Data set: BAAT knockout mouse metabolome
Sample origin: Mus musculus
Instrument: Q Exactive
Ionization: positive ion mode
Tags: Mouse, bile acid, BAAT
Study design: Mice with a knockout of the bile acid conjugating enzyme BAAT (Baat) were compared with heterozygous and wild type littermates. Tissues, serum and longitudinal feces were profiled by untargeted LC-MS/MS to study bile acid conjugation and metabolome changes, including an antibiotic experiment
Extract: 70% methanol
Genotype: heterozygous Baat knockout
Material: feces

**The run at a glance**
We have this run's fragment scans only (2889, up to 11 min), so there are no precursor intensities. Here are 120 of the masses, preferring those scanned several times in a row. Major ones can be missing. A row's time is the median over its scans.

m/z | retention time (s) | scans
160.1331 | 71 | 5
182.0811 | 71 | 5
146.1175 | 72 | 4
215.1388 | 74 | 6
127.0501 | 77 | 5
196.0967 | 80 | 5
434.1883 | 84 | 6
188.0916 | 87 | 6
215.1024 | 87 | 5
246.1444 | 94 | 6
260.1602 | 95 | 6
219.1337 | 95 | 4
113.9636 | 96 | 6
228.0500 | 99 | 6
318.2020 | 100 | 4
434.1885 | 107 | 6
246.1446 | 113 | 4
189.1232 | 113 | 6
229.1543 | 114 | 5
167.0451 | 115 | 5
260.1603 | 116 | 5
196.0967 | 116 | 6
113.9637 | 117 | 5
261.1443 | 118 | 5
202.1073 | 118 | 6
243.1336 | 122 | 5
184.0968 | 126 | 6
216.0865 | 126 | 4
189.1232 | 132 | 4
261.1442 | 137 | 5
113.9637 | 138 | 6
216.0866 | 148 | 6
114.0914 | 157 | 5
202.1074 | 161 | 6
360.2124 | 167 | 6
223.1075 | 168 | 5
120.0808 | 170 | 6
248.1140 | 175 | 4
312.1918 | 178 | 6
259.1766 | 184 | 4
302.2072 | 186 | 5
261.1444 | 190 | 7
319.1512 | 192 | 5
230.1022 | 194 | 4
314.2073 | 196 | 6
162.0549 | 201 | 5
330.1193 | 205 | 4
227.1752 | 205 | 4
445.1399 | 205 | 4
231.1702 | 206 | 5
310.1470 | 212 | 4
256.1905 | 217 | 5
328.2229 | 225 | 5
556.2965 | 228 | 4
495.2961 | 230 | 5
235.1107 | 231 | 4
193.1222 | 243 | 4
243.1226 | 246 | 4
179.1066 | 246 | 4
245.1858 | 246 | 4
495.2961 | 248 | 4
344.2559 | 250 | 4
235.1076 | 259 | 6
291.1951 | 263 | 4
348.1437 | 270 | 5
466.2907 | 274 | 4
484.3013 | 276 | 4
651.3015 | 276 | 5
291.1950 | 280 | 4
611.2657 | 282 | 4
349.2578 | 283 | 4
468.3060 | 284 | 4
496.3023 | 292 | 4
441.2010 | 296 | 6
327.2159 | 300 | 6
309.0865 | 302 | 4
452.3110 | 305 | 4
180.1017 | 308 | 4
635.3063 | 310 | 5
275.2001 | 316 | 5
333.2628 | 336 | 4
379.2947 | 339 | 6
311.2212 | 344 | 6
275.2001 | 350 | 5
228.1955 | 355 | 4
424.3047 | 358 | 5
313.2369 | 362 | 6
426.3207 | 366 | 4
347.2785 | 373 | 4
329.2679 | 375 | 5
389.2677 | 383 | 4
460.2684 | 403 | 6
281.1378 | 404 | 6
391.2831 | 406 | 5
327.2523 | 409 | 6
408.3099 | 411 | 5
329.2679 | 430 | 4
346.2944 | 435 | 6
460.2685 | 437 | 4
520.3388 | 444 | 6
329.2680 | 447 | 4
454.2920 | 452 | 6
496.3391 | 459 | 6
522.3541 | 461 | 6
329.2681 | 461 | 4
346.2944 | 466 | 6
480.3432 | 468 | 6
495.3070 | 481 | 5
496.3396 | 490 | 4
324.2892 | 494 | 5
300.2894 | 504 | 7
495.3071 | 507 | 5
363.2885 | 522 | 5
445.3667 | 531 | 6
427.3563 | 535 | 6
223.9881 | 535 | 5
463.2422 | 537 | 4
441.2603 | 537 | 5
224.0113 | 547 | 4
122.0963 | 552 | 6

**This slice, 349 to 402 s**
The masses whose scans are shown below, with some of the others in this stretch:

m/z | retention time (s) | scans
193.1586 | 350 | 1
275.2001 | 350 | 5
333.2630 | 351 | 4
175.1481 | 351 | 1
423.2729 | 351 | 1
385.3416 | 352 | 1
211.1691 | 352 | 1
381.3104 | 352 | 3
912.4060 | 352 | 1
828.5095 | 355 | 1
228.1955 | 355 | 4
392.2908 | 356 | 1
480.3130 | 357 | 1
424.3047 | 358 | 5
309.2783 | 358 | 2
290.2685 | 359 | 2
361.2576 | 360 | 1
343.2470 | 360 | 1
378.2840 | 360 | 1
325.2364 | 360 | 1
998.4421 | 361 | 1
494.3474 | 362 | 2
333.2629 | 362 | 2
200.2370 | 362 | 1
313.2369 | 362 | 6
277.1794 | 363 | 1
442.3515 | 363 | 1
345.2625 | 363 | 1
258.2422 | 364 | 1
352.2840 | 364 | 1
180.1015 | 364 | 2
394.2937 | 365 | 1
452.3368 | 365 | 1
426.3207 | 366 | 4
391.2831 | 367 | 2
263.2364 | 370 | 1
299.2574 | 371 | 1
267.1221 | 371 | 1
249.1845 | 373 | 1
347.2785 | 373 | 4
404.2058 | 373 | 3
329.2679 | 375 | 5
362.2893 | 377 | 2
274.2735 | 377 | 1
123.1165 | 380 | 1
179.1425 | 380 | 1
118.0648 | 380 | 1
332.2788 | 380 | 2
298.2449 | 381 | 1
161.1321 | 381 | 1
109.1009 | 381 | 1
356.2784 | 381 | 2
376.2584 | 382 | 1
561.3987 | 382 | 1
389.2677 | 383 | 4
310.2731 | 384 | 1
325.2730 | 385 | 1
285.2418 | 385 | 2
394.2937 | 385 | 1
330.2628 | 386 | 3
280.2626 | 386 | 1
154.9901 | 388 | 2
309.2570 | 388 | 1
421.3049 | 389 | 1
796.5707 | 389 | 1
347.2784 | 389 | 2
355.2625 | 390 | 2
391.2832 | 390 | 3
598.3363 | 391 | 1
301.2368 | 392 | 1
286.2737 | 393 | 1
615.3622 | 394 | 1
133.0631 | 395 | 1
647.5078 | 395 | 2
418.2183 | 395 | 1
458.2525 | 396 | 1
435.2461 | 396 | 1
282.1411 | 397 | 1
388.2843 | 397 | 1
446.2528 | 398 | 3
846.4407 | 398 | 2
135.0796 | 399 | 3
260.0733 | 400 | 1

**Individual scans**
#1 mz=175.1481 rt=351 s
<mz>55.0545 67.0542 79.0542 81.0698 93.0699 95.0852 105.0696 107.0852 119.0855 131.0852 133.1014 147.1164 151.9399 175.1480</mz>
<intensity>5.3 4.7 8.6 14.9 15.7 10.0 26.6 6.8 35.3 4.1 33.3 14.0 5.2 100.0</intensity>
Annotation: Fragment formulas: 133.1014 C10H13+, 119.0855 C9H11+, 105.0696 C8H9+. Ion formula C13H19+; adduct and structure open. Possibly formed in the source.

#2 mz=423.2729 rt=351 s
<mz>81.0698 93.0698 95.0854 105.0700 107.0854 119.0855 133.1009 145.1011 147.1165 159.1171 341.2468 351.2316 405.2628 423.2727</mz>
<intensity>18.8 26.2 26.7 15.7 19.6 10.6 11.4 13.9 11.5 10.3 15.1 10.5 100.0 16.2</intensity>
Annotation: Tentative composition C24H39O6+.

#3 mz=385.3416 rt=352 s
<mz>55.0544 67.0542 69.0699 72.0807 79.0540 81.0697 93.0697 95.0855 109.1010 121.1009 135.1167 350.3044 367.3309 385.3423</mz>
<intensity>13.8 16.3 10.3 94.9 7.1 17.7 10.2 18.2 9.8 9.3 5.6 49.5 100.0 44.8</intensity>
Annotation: Assigned product ions: 367.3309 C22H43N2O2+, 350.3044 C22H40NO2+, 95.0855 C7H11+, 81.0697 C6H9+, 72.0807 C4H10N+, 67.0542 C5H7+. Ion C22H45N2O3+, likely [M+H]+ of C22H44N2O3; structure open. Class: Fatty Acyls.

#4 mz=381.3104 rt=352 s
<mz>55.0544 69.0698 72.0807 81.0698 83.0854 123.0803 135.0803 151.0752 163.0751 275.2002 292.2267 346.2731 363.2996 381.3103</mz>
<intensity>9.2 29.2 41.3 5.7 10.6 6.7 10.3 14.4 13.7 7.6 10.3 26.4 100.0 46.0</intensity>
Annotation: Assigned ions: 363.2996 C22H39N2O2+, 346.2731 C22H36NO2+, 163.0751 C10H11O2+, 151.0752 C9H11O2+, 72.0807 C4H10N+, 69.0698 C5H9+. Tentative composition C22H41N2O3+.

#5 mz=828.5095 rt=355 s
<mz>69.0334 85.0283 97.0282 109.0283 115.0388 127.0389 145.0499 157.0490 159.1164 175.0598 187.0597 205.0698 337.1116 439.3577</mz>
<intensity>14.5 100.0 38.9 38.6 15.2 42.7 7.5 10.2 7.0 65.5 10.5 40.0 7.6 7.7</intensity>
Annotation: Ion C43H74NO14+, likely [M+NH4]+ of C43H70O14; structure open.

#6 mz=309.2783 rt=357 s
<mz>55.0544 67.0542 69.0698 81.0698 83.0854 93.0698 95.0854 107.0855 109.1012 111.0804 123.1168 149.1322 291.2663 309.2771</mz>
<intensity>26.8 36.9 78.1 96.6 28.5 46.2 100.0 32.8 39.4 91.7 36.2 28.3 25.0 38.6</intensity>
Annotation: Fragment formulas: 111.0804 C7H11O+, 95.0854 C7H11+, 81.0698 C6H9+. Ion formula C20H37O2+; adduct and structure open.

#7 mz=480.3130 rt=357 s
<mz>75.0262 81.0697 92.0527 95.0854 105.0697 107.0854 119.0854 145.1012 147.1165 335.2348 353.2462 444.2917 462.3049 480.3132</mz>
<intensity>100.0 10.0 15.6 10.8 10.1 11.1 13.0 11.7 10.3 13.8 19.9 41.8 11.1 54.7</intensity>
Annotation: Peaks explained: 444.2917 C27H42NO2S+, 353.2462 C24H33O2+, 75.0262 C3H7S+. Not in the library, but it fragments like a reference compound (CSCCNC1CCC2(C)C(C1)CC(O)C1C2CC(O)C2(C)C(C(C)CCC(=O)O)CCC12) offset by -2.0157 = -H2. Ion C27H46NO4S+, neutral C27H45NO4S. Most simply two fewer hydrogens (one more ring or double bond), position undetermined. The scaffold is a hypothesis.

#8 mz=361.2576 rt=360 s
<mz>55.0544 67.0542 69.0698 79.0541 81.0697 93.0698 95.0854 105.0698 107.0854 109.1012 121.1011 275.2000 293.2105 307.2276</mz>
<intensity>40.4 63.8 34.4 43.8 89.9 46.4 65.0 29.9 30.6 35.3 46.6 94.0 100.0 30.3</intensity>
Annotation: Assigned product ions: 293.2105 C18H29O3+, 275.2000 C18H27O2+, 95.0854 C7H11+, 81.0697 C6H9+. Ion C19H37O6+, likely [M+H]+ of C19H36O6; structure open. Class: Fatty Acyls.

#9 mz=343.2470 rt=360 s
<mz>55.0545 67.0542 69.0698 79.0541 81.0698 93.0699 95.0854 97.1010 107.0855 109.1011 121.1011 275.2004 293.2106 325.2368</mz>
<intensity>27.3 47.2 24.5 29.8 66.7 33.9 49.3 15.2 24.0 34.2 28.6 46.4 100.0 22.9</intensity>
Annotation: Elutes with scan 8, and the two masses fit one molecule, C19H36O6, as [M+H]+ there and [M+H-H2O]+ here. That would make the ion C19H35O5+.

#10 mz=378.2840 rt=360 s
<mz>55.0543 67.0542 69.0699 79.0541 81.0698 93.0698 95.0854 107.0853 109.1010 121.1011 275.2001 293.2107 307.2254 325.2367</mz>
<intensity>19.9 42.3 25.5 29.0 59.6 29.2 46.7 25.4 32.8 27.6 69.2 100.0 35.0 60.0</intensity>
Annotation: Elutes with scan 8, and the two masses fit one molecule, C19H36O6, as [M+H]+ there and [M+NH4]+ here. That would make the ion C19H40NO6+.

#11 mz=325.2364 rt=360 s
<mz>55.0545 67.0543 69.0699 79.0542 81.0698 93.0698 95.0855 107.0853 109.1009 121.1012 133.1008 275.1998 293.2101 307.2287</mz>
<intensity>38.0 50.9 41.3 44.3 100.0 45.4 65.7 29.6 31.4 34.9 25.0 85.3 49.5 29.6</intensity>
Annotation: Elutes with scan 8, and the two masses fit one molecule, C19H36O6, as [M+H]+ there and [M+H-2H2O]+ here. So this ion is probably C19H33O4+.

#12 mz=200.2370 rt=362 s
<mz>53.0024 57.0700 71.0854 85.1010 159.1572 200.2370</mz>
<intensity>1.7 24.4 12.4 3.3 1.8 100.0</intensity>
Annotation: Assigned ions: 71.0854 C5H11+, 57.0700 C4H9+. Ion formula C13H30N+; adduct and structure open. Class: Organonitrogen compounds.

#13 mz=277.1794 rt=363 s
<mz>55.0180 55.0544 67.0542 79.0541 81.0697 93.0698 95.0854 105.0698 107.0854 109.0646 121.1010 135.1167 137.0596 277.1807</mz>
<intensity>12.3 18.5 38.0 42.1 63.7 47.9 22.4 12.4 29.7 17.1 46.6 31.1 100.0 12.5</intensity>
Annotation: Peaks explained: 137.0596 C8H9O2+, 93.0698 C7H9+, 81.0697 C6H9+. Ion formula C17H25O3+; adduct and structure open.

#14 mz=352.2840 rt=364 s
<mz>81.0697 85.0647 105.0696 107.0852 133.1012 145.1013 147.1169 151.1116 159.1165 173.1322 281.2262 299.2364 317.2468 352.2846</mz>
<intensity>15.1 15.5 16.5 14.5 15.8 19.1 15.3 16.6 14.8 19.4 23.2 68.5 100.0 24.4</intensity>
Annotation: Fragments: 317.2468 C21H33O2+, 299.2364 C21H31O+, 281.2262 C21H29+, 173.1322 C13H17+. Ion formula C21H38NO3+; adduct and structure open. Class: Steroids and steroid derivatives.

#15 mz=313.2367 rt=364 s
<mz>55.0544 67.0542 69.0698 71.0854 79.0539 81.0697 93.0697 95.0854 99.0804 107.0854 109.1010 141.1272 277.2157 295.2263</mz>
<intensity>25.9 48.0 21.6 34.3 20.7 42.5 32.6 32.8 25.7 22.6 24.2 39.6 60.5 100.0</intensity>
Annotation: Fragment formulas: 295.2263 C18H31O3+, 277.2157 C18H29O2+. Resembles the [M+H-H2O]+ spectrum of 8-hydroxy-8-(3-octyloxiran-2-yl)octanoic acid (CCCCCCCCC1OC1C(O)CCCCCCC(=O)O, m/z 297.2424); the precursor differs by +O. That gives C18H33O4+. Most simply an extra oxygen (hydroxylated or oxidized form), position undetermined. Treat the relationship as a lead only.

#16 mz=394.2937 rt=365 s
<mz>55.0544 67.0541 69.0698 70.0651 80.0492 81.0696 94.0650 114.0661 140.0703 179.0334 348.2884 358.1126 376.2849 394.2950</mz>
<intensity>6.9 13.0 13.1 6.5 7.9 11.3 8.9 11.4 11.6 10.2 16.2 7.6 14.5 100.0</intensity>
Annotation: Fragments: 376.2849 C23H38NO3+, 348.2884 C22H38NO2+, 140.0703 C7H10NO2+, 81.0696 C6H9+, 69.0698 C5H9+, 67.0541 C5H7+. Tentative composition C23H40NO4+.

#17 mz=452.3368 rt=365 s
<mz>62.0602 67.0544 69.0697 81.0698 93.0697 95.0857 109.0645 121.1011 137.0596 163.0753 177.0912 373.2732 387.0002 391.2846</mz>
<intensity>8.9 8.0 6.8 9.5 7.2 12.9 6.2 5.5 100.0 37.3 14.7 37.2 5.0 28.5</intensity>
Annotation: Assigned ions: 163.0753 C10H11O2+, 137.0596 C8H9O2+. Ion formula C26H46NO5+; adduct and structure open.

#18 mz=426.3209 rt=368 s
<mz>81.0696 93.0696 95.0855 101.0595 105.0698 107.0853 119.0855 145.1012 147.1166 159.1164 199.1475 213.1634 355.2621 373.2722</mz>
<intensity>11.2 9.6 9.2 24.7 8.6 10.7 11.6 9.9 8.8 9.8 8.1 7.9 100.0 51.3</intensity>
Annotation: Assigned ions: 373.2722 C24H37O3+, 355.2621 C24H35O2+, 119.0855 C9H11+, 107.0853 C8H11+, 101.0595 C5H9O2+, 81.0696 C6H9+. cholic acid, C24H40O5, [M+NH4]+, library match (level 2). SMILES OC1CCC2(C)C(C1)CC(O)C1C2CC(O)C2(C)C(C(C)CCC(=O)O)CCC12. Class: Lipids and lipid-like molecules > Steroids and steroid derivatives.

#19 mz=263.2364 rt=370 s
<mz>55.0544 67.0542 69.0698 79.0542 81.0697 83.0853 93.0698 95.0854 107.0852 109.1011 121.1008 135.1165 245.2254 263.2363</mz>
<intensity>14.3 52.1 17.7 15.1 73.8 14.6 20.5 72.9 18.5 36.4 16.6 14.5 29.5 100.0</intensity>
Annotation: Ion formula C18H31O+; adduct and structure open. Class: Fatty Acyls.

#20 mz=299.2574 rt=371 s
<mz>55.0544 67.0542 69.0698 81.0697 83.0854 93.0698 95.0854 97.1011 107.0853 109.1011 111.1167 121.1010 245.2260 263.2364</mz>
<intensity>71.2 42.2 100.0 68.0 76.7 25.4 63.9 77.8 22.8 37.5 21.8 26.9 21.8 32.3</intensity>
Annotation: Fragment formulas: 97.1011 C7H13+, 83.0854 C6H11+, 69.0698 C5H9+, 55.0544 C4H7+. Ion formula C18H35O3+; adduct and structure open.

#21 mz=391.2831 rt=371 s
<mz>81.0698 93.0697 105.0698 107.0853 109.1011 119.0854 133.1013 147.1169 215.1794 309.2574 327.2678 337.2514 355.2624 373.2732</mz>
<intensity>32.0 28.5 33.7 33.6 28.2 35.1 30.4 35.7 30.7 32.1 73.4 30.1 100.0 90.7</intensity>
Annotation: Appears at about the same time as scan 18, and the two masses fit one molecule, C24H40O5, as [M+NH4]+ there and [M+H-H2O]+ here. That would make the ion C24H39O4+.
Chance of each structure for C24H38O4 [M+H]+: 12-Ketolithocholic acid, CC(CCC(=O)O)C1CCC2C3CCC4CC(O)CCC4(C)C3CC(=O)C12C 7%; CC(CC(O)C(=O)O)C1CCC2C3CCC4CCCCC4(C)C3CC(=O)C12C 7%; 3beta-Hydroxy-11-oxo-5beta-cholan-24-oic Acid, CC(CCC(=O)O)C1CCC2C3CCC4CC(O)CCC4(C)C3C(=O)CC12C 5%; CC(CCC(=O)O)C1CCC2C3CCC4CCCCC4(C)C3C(O)C(=O)C12C (in silico) 3%; none of these 78%

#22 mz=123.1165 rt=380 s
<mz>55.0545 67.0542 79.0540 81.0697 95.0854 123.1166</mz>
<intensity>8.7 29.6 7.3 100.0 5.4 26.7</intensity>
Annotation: Fragment formulas: 95.0854 C7H11+, 81.0697 C6H9+, 79.0540 C6H7+, 67.0542 C5H7+, 55.0545 C4H7+. Ion formula C9H15+; adduct and structure open.

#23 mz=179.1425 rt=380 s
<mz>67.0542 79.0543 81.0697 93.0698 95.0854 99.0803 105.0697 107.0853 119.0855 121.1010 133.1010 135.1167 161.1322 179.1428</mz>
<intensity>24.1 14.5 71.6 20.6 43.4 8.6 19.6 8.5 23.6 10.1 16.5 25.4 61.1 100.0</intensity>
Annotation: Fragment formulas: 161.1322 C12H17+, 81.0697 C6H9+. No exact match. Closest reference: 12-Hydroxy lauric acid, O=C(O)CCCCCCCCCCCO ([M+H-2H2O]+ 181.1587), shifted by -2.0157 (-H2). Ion formula C12H19O+. The scaffold is a hypothesis.

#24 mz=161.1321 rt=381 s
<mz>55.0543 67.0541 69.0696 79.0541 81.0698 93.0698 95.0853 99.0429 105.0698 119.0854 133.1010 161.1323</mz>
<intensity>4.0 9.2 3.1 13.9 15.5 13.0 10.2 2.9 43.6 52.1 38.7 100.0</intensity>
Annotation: Assigned ions: 133.1010 C10H13+, 119.0854 C9H11+, 105.0698 C8H9+. Ion formula C12H17+; adduct and structure open.

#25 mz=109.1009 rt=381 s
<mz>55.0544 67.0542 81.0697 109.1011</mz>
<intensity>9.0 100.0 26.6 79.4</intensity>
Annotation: Fragment formulas: 81.0697 C6H9+, 67.0542 C5H7+, 55.0544 C4H7+. Ion formula C8H13+; adduct and structure open.

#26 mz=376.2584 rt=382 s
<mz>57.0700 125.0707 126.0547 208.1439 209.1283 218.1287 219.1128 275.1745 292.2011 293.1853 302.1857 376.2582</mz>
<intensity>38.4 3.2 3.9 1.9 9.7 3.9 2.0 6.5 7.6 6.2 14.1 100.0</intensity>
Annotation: Fragments: 302.1857 C17H24N3O2+, 209.1283 C11H17N2O2+, 57.0700 C4H9+. Ion formula C21H34N3O3+; adduct and structure open. Class: Benzene and substituted derivatives.

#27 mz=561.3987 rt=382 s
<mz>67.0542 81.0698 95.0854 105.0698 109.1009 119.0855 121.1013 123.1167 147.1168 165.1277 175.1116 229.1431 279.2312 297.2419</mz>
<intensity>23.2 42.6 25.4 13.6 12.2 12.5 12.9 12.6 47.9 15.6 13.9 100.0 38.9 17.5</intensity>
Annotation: Fragment formulas: 229.1431 C12H21O4+, 147.1168 C11H15+. Ion C30H57O9+, likely [M+H]+ of C30H56O9; structure open.

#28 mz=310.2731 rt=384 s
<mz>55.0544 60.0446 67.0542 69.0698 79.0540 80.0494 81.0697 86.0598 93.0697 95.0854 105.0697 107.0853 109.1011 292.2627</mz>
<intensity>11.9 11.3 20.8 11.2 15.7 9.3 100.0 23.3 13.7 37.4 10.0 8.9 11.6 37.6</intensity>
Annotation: Assigned product ions: 292.2627 C19H34NO+, 81.0697 C6H9+. Ion formula C19H36NO2+; adduct and structure open.

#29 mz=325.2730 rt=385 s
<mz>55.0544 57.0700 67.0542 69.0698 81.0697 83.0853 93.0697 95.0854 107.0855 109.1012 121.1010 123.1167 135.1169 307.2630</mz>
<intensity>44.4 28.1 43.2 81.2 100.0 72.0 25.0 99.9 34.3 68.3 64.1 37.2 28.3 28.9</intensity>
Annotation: Fragment formulas: 95.0854 C7H11+, 81.0697 C6H9+, 69.0698 C5H9+. Level 3: related to FA 16:1, with +C4H6O (+70.0419 Da). That gives C20H36O3 ([M+H]+). The scaffold is a hypothesis.

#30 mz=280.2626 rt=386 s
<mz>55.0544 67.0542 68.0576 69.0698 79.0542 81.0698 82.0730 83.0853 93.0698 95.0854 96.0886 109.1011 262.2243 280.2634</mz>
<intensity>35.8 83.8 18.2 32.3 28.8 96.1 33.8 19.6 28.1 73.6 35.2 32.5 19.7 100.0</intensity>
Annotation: Fragment formulas: 95.0854 C7H11+, 81.0698 C6H9+, 67.0542 C5H7+. Ion formula C18H34NO+; adduct and structure open.

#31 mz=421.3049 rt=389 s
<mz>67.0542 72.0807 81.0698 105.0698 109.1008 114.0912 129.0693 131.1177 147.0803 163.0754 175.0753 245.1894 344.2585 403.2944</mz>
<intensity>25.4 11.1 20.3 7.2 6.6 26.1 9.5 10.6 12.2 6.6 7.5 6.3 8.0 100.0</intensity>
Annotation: Fragment formulas: 403.2944 C24H39N2O3+, 147.0803 C10H11O+, 114.0912 C6H12NO+, 81.0698 C6H9+, 72.0807 C4H10N+, 67.0542 C5H7+. Ion C24H41N2O4+, likely [M+H]+ of C24H40N2O4; structure open.

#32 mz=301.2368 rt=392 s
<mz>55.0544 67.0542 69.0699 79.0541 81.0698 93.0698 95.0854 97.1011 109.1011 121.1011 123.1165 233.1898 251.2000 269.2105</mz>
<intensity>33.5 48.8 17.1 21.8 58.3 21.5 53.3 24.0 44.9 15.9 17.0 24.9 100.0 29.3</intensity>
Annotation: Fragment formulas: 251.2000 C16H27O2+, 81.0698 C6H9+. Ion C17H33O4+, likely [M+H]+ of C17H32O4; structure open. Class: Fatty Acyls.
Chance of each structure for C17H32O4 [M+H]+: methyl 16-hydroxy-9-oxohexadecanoate, COC(=O)CCCCCCCC(=O)CCCCCCCO 49%; methyl 16-hydroxy-8-oxohexadecanoate, COC(=O)CCCCCCC(=O)CCCCCCCCO 5%; none of these 46%

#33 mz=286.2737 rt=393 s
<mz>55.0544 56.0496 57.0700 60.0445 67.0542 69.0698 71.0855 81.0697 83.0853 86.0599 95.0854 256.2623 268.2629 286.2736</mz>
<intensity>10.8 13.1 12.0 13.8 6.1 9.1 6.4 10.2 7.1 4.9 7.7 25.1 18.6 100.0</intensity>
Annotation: Assigned ions: 268.2629 C17H34NO+, 256.2623 C16H34NO+, 60.0445 C2H6NO+. Ion formula C17H36NO2+; adduct and structure open. Class: Organooxygen compounds.

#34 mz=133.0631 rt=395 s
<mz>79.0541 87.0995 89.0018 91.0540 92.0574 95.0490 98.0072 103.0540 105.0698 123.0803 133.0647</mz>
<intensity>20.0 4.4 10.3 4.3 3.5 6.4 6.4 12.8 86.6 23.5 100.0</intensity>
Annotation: Peaks explained: 105.0698 C8H9+, 103.0540 C8H7+, 95.0490 C6H7O+, 79.0541 C6H7+. Ion C9H9O+, likely [M+H]+ of C9H8O; structure open.

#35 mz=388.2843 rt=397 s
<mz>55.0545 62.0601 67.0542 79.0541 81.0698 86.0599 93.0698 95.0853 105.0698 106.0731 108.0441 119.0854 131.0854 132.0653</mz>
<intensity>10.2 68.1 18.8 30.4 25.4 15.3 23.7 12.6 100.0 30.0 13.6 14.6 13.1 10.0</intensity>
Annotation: Assigned product ions: 105.0698 C8H9+, 79.0541 C6H7+, 62.0601 C2H8NO+. Tentative composition C24H38NO3+.

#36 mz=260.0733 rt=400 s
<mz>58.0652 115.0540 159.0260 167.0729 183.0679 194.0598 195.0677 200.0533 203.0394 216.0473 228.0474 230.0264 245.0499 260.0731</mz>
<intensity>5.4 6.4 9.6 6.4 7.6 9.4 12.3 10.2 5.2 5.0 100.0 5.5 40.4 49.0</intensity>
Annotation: Assigned ions: 228.0474 C13H10NOS+, 200.0533 C12H10NS+, 159.0260 C10H7S+. Ion C14H14NO2S+, likely [M+H]+ of C14H13NO2S; structure open.
Chance of each structure for C14H13NO2S [M+H]+: COC(=O)C1=CSC(C)c2c1[nH]c1ccccc21 7%; 3,7-dimethoxy-10H-phenothiazine, COc1ccc2c(c1)Sc1cc(OC)ccc1N2 6%; none of these 87%

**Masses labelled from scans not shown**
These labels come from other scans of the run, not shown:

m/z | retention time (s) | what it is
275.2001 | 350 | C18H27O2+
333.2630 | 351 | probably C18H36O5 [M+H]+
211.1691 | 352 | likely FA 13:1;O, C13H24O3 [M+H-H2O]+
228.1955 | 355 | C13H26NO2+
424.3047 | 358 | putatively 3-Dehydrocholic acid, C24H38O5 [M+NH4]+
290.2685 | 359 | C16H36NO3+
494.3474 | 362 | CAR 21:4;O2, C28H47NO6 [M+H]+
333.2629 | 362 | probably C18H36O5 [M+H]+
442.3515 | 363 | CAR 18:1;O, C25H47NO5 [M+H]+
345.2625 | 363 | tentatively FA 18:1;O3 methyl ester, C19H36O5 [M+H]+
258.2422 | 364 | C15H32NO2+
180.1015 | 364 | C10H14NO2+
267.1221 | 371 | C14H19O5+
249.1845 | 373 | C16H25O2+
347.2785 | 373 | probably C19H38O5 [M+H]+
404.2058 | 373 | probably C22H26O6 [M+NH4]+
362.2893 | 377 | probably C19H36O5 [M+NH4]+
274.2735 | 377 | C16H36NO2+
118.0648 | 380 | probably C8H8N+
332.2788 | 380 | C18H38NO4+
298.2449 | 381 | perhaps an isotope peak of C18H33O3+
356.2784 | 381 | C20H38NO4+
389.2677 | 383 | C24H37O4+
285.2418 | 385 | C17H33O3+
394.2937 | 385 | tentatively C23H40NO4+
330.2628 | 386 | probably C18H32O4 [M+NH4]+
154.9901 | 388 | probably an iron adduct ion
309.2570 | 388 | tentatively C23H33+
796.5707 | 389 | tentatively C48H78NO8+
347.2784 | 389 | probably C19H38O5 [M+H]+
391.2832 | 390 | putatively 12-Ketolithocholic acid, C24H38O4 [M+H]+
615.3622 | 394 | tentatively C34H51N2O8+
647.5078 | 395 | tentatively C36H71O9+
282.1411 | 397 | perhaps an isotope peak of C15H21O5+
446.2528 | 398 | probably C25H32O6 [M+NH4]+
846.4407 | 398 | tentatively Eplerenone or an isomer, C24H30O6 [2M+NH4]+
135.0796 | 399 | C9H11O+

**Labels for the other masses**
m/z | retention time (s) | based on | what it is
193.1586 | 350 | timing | probably [M+H-2H2O]+ of the molecule that gives 211.1691 (likely FA 13:1;O)
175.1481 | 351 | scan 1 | C13H19+
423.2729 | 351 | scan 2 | tentatively C24H39O6+
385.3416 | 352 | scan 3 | probably C22H44N2O3 [M+H]+
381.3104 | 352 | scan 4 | tentatively C22H41N2O3+
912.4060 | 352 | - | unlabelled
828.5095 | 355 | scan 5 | probably C43H70O14 [M+NH4]+
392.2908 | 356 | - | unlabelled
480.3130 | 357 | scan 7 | C27H46NO4S+
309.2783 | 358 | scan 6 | C20H37O2+
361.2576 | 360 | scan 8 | probably C19H36O6 [M+H]+
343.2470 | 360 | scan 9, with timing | probably [M+H-H2O]+ of the molecule that gives 361.2576 (C19H36O6)
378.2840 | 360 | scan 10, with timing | probably [M+NH4]+ of the molecule that gives 361.2576 (C19H36O6)
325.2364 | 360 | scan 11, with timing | probably [M+H-2H2O]+ of the molecule that gives 361.2576 (C19H36O6)
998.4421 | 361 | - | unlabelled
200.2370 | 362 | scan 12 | C13H30N+
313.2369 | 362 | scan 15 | C18H33O4+
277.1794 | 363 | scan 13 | C17H25O3+
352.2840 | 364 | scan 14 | C21H38NO3+
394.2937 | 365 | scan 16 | tentatively C23H40NO4+
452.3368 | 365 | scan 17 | C26H46NO5+
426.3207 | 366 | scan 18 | putatively cholic acid, C24H40O5 [M+NH4]+
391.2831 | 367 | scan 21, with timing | probably [M+H-H2O]+ of the molecule that gives 426.3207 (putatively cholic acid)
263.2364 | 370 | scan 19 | C18H31O+
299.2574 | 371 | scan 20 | C18H35O3+
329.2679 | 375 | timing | probably [M+H-H2O]+ of the molecule that gives 347.2785 (C19H38O5)
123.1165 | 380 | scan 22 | C9H15+
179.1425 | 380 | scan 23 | C12H19O+
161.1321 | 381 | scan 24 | C12H17+
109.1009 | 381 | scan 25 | C8H13+
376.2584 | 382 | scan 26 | C21H34N3O3+
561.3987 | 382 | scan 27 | probably C30H56O9 [M+H]+
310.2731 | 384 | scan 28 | C19H36NO2+
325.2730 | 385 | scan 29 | probably C20H36O3 [M+H]+
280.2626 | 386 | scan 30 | C18H34NO+
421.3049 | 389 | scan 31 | probably C24H40N2O4 [M+H]+
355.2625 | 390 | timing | probably [M+H-2H2O]+ of the molecule that gives 391.2832 (putatively 12-Ketolithocholic acid)
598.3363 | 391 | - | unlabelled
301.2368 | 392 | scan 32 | probably C17H32O4 [M+H]+
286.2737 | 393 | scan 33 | C17H36NO2+
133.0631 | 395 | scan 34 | probably C9H8O [M+H]+
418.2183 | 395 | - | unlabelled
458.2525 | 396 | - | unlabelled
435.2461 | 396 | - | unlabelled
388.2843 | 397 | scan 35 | tentatively C24H38NO3+
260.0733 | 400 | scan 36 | probably C14H13NO2S [M+H]+

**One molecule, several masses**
- At 352 s, 2 masses probably come from one molecule, likely FA 13:1;O (C13H24O3): 211.1691 [M+H-H2O]+ and 193.1586 [M+H-2H2O]+.
- At 360 s, 4 masses probably come from one molecule, C19H36O6: 361.2576 [M+H]+, 378.2840 [M+NH4]+, 343.2470 [M+H-H2O]+ and 325.2364 [M+H-2H2O]+.
- At 366 s, 2 masses probably come from one molecule, putatively cholic acid (C24H40O5): 426.3207 [M+NH4]+ and 391.2831 [M+H-H2O]+.
- At 373 s, 2 masses probably come from one molecule, C19H38O5: 347.2785 [M+H]+ and 329.2679 [M+H-H2O]+.
- At 390 s, 2 masses probably come from one molecule, putatively 12-Ketolithocholic acid (C24H38O4): 391.2832 [M+H]+ and 355.2625 [M+H-2H2O]+.